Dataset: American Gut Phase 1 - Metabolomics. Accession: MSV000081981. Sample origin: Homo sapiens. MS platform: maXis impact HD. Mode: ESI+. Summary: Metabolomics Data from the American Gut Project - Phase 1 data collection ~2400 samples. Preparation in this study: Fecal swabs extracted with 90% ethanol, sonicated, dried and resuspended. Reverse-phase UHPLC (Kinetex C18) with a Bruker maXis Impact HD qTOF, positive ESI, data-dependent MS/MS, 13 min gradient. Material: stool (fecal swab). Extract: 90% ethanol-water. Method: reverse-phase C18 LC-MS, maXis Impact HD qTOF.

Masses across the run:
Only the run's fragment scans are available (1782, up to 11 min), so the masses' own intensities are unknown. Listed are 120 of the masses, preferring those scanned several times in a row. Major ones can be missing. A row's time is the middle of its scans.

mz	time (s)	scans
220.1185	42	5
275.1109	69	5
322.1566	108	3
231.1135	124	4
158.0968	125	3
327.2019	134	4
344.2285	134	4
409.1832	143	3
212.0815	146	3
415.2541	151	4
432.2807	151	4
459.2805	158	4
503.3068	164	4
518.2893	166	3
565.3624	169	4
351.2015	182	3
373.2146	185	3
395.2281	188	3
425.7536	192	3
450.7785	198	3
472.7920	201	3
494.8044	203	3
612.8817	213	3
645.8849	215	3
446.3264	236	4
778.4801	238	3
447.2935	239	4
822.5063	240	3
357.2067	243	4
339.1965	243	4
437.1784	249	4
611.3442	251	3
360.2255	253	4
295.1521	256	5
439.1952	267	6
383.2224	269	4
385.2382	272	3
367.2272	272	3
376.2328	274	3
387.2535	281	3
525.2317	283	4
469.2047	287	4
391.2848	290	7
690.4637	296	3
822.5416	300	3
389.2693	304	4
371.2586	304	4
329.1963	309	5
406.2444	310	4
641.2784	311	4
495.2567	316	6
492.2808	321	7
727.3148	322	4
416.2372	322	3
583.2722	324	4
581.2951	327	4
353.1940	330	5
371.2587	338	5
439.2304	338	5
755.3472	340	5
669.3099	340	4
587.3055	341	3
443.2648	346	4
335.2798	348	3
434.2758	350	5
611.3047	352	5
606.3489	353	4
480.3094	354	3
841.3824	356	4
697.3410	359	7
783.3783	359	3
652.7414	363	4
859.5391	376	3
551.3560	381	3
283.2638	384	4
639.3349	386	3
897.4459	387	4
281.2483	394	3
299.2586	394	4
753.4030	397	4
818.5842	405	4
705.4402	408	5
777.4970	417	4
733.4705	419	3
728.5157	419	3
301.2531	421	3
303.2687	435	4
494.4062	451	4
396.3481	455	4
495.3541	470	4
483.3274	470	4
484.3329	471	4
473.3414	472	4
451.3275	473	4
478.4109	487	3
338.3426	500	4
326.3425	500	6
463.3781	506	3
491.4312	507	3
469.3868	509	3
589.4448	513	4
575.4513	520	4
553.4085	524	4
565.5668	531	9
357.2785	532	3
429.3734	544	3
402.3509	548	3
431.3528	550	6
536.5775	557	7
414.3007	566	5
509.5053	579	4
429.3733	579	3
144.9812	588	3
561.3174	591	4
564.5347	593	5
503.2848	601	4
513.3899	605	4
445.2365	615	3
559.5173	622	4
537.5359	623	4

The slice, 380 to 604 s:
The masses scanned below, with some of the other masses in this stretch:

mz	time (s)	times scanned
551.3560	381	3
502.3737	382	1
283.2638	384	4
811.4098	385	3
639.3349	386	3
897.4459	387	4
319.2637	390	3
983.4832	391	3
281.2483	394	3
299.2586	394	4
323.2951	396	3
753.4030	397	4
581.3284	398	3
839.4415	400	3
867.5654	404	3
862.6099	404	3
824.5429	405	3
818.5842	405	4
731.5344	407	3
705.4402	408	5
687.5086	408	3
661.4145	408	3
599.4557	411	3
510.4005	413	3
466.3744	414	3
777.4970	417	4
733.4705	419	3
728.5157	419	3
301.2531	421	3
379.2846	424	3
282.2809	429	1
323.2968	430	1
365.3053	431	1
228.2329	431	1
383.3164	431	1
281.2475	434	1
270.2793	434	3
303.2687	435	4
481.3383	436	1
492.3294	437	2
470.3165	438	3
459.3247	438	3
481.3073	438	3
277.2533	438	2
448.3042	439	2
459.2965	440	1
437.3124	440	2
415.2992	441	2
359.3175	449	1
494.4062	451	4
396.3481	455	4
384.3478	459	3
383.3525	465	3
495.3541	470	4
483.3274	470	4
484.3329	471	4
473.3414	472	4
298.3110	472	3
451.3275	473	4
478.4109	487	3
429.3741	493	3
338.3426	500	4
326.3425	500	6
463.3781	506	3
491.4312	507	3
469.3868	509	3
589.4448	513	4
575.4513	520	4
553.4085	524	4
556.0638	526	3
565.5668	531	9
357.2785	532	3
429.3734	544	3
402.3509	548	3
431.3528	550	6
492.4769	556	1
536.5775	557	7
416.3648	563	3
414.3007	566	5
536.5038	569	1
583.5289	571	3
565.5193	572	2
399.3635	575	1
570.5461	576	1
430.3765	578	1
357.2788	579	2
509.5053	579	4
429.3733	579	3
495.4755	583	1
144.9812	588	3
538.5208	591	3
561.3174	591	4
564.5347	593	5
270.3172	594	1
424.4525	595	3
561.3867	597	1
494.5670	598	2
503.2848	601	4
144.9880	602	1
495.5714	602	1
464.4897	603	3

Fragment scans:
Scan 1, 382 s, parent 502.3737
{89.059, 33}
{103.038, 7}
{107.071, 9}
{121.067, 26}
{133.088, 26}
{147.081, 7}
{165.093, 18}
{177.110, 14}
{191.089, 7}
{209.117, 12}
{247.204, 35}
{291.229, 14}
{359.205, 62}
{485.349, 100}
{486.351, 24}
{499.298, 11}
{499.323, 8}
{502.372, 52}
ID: The ion is C27H52NO7+. Likely class: Benzene and substituted derivatives.
Assigned peaks:
- 103.038 = C4H7O3+
- 147.081 = C10H11O+
- 209.117 = C12H17O3+
- 247.204 = C17H27O+
- 359.205 = C18H31O7+ (loss of C9H21N)
- 485.349 = C27H49O7+ (loss of NH3)
- 502.372 = C27H52NO7+ (precursor)

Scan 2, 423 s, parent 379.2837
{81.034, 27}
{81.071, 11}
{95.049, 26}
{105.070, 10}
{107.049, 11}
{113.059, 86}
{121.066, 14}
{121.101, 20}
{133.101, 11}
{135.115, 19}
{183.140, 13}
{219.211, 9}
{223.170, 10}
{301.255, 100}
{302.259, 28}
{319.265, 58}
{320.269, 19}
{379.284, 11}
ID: Likely formula C23H38O4 ([M+H]+, ion C23H39O4+).

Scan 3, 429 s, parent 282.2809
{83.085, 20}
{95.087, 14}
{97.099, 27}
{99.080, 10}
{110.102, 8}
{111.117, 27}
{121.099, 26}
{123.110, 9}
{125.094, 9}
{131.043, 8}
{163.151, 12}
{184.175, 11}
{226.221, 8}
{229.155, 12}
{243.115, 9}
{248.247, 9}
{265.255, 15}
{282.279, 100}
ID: The ion is C18H36NO+. This scan alone may not settle the call.

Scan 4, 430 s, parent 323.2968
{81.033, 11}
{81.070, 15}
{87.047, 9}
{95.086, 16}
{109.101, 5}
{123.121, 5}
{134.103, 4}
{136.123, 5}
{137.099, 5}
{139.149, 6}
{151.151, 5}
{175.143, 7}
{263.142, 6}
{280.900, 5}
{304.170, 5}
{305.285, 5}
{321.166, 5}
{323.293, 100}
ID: Losses from the precursor: H2O to 305.285. Fragments with one fitting formula: 139.149 C10H19+, 109.101 C8H13+, 95.086 C7H11+, 81.070 C6H9+.

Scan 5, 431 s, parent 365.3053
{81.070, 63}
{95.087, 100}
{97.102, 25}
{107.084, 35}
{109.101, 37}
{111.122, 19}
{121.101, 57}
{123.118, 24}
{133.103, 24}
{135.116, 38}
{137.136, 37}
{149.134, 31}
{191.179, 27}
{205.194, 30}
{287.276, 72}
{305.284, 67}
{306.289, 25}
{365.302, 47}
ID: The ion is C23H41O3+. This scan alone may not settle the call.

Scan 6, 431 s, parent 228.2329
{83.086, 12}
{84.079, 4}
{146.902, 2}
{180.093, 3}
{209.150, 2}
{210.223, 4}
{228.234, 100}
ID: Losses from the precursor: H2O to 210.223. Fragments with one fitting formula: 83.086 C6H11+.

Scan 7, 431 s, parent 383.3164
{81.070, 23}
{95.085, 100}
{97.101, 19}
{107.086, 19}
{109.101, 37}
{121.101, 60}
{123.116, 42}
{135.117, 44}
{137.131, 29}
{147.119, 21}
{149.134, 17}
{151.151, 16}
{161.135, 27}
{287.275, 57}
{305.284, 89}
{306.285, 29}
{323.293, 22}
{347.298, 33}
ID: Level 3: related to the [M+H]+ ion of Avocadene 1-acetate, C=CCCCCCCCCCCCC(O)CC(O)COC(C)=O, with +C4H6 (+54.0470 Da). Formula C23H42O4, [M+H]+. The link is tentative.
Assigned peaks:
- 81.070 = C6H9+
- 95.085 = C7H11+
- 97.101 = C7H13+
- 107.086 = C8H11+
- 109.101 = C8H13+
- 121.101 = C9H13+
- 123.116 = C9H15+
- 135.117 = C10H15+
- 137.131 = C10H17+
- 305.284 = C21H37O+ (loss of C2H6O3)
- 323.293 = C21H39O2+ (loss of C2H4O2)

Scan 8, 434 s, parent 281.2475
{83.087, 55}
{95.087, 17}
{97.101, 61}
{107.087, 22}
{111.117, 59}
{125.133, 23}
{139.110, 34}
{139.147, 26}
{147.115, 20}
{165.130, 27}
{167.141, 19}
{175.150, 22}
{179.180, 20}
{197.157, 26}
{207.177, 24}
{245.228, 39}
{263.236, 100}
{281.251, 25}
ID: The ion is C18H33O2+. This scan alone may not settle the call.

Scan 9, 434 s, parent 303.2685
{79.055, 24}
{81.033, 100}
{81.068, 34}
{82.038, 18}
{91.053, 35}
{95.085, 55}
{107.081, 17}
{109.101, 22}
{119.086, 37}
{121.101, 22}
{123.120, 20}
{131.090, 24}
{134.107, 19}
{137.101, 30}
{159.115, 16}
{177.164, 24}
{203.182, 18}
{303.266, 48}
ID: The ion is C21H35O+. This scan alone may not settle the call.

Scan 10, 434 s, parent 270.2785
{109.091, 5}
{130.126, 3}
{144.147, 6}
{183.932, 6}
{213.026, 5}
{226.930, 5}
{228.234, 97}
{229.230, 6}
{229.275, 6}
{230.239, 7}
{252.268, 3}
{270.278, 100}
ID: The ion is C17H36NO+. This scan alone may not settle the call.

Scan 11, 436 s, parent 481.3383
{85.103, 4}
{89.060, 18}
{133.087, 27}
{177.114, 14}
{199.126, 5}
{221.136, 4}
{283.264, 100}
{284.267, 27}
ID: Fragments with one fitting formula: 89.060 C4H9O2+. Commonly read as 89.060 (polyethylene glycol unit), though other structures fit.

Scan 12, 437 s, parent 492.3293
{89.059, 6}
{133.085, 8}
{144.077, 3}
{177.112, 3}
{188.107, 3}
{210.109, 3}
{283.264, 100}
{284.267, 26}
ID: Best ion formula, uncertain: C28H46NO6+. This scan alone may not settle the call.
Assigned peaks:
- 283.264 = C18H35O2+

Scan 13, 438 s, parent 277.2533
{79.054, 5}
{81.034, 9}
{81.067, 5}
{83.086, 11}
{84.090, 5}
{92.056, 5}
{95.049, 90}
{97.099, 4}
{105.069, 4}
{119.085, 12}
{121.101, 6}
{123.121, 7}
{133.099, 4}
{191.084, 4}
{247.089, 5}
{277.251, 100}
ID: The ion is C19H33O+.
Possible structures for C19H32O [M+H]+ (probability):
- 2-pentadec-14-enylfuran, C=CCCCCCCCCCCCCCc1ccco1 (0.11)
- other (0.89)
Assigned peaks:
- 79.054 = C6H7+ (loss of C13H26O)
- 81.034 = C5H5O+ (loss of C14H28)
- 83.086 = C6H11+ (loss of C13H22O)
- 95.049 = C6H7O+ (loss of C13H26)
- 119.085 = C9H11+ (loss of C10H22O)
- 121.101 = C9H13+ (loss of C10H20O)
- 277.251 = C19H33O+ (precursor)

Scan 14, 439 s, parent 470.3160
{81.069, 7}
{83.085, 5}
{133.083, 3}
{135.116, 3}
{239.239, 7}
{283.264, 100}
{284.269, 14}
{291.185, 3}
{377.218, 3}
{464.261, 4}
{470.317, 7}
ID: Fragments with one fitting formula: 83.085 C6H11+, 81.069 C6H9+.

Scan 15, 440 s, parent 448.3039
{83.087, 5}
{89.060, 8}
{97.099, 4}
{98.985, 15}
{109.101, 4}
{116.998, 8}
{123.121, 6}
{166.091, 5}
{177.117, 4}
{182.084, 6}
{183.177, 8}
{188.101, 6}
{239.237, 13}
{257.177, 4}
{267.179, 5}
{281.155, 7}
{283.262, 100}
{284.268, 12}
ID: Best ion formula, uncertain: C26H42NO5+. This scan alone may not settle the call.
Assigned peaks:
- 239.237 = C16H31O+
- 283.262 = C18H35O2+ (loss of C8H7NO3)

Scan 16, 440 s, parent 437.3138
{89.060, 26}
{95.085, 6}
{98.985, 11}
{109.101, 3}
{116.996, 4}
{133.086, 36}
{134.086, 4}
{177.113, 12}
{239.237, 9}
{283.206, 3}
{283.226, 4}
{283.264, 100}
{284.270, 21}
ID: Best ion formula, uncertain: C28H41N2O2+. This scan alone may not settle the call.
Assigned peaks:
- 95.085 = C7H11+
- 239.237 = C16H31O+ (loss of C12H10N2O)
- 283.264 = C18H35O2+ (loss of C10H6N2)

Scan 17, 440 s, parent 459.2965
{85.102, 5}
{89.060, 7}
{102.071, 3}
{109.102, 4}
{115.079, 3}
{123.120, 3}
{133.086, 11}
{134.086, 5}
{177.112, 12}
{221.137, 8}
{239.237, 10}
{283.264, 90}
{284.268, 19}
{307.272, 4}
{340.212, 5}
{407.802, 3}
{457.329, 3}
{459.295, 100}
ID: Best ion formula, uncertain: C28H40N2NaO2+. This ion alone may not settle the call.

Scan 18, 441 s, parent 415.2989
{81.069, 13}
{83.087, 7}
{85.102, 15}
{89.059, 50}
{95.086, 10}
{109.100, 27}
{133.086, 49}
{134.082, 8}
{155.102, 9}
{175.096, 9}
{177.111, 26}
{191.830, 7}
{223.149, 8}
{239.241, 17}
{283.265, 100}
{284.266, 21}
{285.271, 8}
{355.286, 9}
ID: Fragments with one fitting formula: 109.100 C8H13+, 95.086 C7H11+, 89.059 C4H9O2+, 81.069 C6H9+. Commonly read as 89.059 (polyethylene glycol unit), though other structures fit.

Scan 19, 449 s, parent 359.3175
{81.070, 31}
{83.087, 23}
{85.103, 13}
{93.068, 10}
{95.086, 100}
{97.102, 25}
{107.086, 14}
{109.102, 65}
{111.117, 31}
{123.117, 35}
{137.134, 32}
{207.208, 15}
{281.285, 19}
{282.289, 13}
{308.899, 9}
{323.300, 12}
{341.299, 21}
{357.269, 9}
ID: Likely formula C21H42O4 ([M+H]+, ion C21H43O4+). Likely class: Fatty Acyls.
Possible structures for C21H42O4 [M+H]+ (probability):
- CCCCCCCCCCCCCCCC(O)CC(O)COC(C)=O (in silico) (0.19)
- methyl 3,8-dihydroxyicosanoate, CCCCCCCCCCCCC(O)CCCCC(O)CC(=O)OC (0.03)
- other (0.78)
Assigned peaks:
- 81.070 = C6H9+
- 95.086 = C7H11+
- 107.086 = C8H11+
- 109.102 = C8H13+
- 111.117 = C8H15+
- 123.117 = C9H15+
- 281.285 = C19H37O+ (loss of C2H6O3)

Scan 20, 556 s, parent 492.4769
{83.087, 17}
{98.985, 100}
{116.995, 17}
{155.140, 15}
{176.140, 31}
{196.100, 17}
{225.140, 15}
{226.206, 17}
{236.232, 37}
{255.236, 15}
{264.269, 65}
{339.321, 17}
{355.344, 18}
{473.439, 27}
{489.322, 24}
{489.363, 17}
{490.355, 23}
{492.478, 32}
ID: [M+H-H2O]+ of Cer 18:1;O2/14:0, C32H63NO3 (rule-based lipid annotation).
Assigned peaks:
- 264.269 = C18H34N+
- 492.478 = C32H62NO2+ (precursor)

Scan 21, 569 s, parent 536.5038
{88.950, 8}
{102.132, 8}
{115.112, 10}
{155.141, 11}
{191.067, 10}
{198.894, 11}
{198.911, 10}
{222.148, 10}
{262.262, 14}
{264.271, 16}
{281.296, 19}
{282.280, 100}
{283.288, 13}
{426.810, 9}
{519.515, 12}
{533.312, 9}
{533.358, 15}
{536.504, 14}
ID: A weak lead: Cer 34:2;O2, C34H65NO3, [M+H]+.
Assigned peaks:
- 115.112 = C7H15O+
- 222.148 = C13H20NO2+
- 282.280 = C18H36NO+
- 536.504 = C34H66NO3+ (precursor)

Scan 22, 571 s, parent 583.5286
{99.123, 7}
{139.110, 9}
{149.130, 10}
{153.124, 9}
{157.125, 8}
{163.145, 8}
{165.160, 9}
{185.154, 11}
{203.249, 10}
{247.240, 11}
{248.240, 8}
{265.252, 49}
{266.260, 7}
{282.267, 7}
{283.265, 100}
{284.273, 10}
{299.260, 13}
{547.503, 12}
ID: Likely formula C36H70O5 ([M+H]+, ion C36H71O5+).

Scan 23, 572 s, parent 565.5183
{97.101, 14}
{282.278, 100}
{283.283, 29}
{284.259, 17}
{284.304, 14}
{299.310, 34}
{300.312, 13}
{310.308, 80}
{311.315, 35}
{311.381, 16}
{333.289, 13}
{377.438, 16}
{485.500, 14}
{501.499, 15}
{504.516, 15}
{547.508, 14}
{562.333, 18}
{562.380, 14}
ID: The ion is C36H69O4+. This scan alone may not settle the call. Much of the strong signal is not assigned to this ion.

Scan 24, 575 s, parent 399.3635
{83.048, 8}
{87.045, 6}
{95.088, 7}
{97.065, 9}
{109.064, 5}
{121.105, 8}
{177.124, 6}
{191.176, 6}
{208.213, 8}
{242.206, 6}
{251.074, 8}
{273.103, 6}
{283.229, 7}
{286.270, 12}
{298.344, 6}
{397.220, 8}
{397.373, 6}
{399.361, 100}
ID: The ion is C28H47O+. This scan alone may not settle the call.

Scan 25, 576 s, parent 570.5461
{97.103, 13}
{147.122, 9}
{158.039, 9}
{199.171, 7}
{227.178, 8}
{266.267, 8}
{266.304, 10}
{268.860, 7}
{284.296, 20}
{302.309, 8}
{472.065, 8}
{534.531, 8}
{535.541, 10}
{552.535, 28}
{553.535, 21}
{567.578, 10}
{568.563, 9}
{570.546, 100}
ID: The ion is C35H72NO4+.

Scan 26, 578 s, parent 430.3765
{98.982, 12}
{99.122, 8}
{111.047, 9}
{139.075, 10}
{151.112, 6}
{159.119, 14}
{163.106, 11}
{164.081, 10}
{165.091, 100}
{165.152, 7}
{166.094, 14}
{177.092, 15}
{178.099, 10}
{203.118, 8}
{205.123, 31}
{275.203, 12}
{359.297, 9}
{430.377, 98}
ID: Best ion formula, uncertain: C29H49O2+. What was isolated is the M+1 isotope of that ion.

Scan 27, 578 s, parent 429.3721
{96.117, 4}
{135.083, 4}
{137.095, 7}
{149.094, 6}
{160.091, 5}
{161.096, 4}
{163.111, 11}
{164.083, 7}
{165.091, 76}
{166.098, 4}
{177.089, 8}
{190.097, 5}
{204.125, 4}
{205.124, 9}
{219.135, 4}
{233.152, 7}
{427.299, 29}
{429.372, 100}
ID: The ion is C29H49O2+. This scan alone may not settle the call.
Assigned peaks:
- 137.095 = C9H13O+
- 161.096 = C11H13O+
- 163.111 = C11H15O+
- 165.091 = C10H13O2+
- 429.372 = C29H49O2+ (precursor)

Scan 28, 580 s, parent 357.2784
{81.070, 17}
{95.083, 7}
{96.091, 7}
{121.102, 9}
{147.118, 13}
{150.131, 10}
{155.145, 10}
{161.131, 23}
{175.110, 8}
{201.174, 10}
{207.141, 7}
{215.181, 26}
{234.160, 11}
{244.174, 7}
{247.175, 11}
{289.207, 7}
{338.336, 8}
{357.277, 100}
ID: The ion is C24H37O2+. This scan alone may not settle the call.

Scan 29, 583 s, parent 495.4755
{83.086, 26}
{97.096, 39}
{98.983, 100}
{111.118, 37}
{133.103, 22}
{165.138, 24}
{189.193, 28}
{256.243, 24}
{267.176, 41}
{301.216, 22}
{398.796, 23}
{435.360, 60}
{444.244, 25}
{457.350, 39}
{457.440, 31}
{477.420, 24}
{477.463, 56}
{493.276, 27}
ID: Best ion formula, uncertain: C32H63O3+. This scan alone may not settle the call.

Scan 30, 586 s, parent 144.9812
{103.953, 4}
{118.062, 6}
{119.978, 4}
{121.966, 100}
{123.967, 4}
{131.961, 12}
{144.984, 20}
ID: Reads as inorganic or metal-containing ion.

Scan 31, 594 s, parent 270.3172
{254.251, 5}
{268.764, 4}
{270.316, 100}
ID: Best ion formula, uncertain: C18H40N+. This scan alone may not settle the call.

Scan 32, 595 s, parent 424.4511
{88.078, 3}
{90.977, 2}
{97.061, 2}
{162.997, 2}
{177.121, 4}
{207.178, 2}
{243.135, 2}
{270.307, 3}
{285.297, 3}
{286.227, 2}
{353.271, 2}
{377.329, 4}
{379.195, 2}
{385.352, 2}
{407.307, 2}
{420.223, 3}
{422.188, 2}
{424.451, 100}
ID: Best ion formula, uncertain: C28H58NO+. This scan alone may not settle the call.

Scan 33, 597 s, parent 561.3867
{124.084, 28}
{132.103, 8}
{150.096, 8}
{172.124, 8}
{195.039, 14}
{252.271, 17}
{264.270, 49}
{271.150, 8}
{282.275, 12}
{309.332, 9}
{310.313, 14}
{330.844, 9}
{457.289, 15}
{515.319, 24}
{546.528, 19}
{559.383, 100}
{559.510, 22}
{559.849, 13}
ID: Fragments with one fitting formula: 132.103 C6H14NO2+.

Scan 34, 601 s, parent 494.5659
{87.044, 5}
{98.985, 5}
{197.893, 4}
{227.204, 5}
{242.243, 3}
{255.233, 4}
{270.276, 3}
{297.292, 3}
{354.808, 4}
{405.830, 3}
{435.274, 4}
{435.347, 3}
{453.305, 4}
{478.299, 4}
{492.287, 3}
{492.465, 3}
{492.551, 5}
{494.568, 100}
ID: Best ion formula, uncertain: C34H72N+.

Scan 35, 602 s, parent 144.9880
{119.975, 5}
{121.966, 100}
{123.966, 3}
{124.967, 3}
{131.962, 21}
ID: Reads as inorganic or metal-containing ion.

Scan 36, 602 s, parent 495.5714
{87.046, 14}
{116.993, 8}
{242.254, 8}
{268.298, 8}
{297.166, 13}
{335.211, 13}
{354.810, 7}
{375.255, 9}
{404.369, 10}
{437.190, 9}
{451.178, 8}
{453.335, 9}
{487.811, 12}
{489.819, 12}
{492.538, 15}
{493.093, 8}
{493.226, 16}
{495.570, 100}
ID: Best ion formula, uncertain: C34H72N+. What was isolated is the M+1 isotope of that ion.

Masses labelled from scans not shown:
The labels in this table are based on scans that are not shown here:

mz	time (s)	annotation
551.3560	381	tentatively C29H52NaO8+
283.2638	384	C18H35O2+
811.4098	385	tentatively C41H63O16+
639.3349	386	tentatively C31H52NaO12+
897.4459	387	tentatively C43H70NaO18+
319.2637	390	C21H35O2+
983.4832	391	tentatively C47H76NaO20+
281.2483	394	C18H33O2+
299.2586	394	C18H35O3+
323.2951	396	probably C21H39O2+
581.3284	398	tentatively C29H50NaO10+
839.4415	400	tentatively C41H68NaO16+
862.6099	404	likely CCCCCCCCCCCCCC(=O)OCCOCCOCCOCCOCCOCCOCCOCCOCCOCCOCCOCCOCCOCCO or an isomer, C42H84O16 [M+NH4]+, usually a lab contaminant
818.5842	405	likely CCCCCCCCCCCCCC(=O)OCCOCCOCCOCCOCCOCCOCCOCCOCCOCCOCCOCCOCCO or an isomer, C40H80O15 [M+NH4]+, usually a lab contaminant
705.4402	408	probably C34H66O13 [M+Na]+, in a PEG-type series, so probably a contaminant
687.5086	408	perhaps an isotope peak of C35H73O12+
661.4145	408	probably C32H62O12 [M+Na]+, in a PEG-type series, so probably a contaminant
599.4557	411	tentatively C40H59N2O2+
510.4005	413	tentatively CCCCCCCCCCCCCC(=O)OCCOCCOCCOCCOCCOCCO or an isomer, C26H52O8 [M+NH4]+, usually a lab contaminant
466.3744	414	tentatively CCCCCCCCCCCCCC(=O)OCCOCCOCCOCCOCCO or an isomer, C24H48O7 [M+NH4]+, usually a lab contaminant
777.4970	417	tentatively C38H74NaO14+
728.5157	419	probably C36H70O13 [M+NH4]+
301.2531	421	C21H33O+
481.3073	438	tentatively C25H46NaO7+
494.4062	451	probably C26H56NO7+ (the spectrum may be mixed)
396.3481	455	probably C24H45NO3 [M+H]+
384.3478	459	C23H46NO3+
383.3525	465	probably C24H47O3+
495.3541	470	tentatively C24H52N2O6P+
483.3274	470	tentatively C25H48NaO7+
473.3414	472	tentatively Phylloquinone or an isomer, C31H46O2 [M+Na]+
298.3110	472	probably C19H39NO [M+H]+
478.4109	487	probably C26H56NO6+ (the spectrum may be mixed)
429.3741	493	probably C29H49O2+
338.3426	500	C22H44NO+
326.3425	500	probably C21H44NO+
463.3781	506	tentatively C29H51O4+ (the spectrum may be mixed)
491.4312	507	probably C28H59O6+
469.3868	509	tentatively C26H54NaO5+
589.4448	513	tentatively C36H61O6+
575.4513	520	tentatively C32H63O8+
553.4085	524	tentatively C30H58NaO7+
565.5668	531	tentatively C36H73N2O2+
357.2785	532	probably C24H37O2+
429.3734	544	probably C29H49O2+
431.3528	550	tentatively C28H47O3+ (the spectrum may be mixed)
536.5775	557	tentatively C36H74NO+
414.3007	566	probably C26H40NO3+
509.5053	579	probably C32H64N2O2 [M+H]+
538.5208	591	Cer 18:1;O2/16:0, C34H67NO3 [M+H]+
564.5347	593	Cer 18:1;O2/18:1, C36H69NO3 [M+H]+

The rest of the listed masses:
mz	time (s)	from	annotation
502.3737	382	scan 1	C27H52NO7+, in a PEG-type series, so probably a contaminant
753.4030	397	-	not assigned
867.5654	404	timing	probably [M+Na]+ of the molecule that gives 862.6099 (C42H84O16), usually a lab contaminant
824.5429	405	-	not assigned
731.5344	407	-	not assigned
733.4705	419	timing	probably [M+Na]+ of the molecule that gives 728.5157 (C36H70O13)
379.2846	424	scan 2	probably C23H38O4 [M+H]+
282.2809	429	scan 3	probably C18H36NO+
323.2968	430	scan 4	not assigned
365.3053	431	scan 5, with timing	probably [M+H-H2O]+ of the molecule that gives 383.3164 (C23H42O4)
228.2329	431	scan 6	not assigned
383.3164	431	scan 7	probably C23H42O4 [M+H]+
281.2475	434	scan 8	probably C18H33O2+
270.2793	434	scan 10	probably C17H36NO+
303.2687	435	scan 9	probably C21H35O+
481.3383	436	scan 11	not assigned
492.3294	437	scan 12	tentatively C28H46NO6+
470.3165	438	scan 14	not assigned
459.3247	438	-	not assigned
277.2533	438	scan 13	C19H33O+
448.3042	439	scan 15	tentatively C26H42NO5+
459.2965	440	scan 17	tentatively C28H40N2NaO2+
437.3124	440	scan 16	tentatively C28H41N2O2+
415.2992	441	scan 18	not assigned
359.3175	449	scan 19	probably C21H42O4 [M+H]+
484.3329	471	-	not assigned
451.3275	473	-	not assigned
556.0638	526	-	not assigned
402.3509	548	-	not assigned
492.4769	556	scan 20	Cer 18:1;O2/14:0, C32H63NO3 [M+H-H2O]+
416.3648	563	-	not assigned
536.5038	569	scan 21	tentatively Cer 34:2;O2, C34H65NO3 [M+H]+
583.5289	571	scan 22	probably C36H70O5 [M+H]+
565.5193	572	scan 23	probably C36H69O4+ (the spectrum may be mixed)
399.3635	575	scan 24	probably C28H47O+
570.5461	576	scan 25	probably C35H72NO4+
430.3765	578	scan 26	perhaps an isotope peak of C29H49O2+
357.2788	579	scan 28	probably C24H37O2+
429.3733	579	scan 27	probably C29H49O2+
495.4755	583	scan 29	tentatively C32H63O3+
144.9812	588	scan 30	probably an inorganic or metal-containing ion
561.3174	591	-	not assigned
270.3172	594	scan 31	tentatively C18H40N+
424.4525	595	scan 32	tentatively C28H58NO+
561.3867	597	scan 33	not assigned
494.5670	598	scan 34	tentatively C34H72N+
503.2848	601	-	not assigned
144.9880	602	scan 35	probably an inorganic or metal-containing ion
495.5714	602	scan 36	perhaps an isotope peak of C34H72N+
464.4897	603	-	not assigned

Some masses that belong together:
- At 404 s, 2 masses probably come from one molecule, likely CCCCCCCCCCCCCC(=O)OCCOCCOCCOCCOCCOCCOCCOCCOCCOCCOCCOCCOCCOCCO or an isomer (C42H84O16), usually a lab contaminant: 862.6099 [M+NH4]+ and 867.5654 [M+Na]+.
- At 419 s, 2 masses probably come from one molecule, C36H70O13: 728.5157 [M+NH4]+ and 733.4705 [M+Na]+.
- At 431 s, 2 masses probably come from one molecule, C23H42O4: 383.3164 [M+H]+ and 365.3053 [M+H-H2O]+.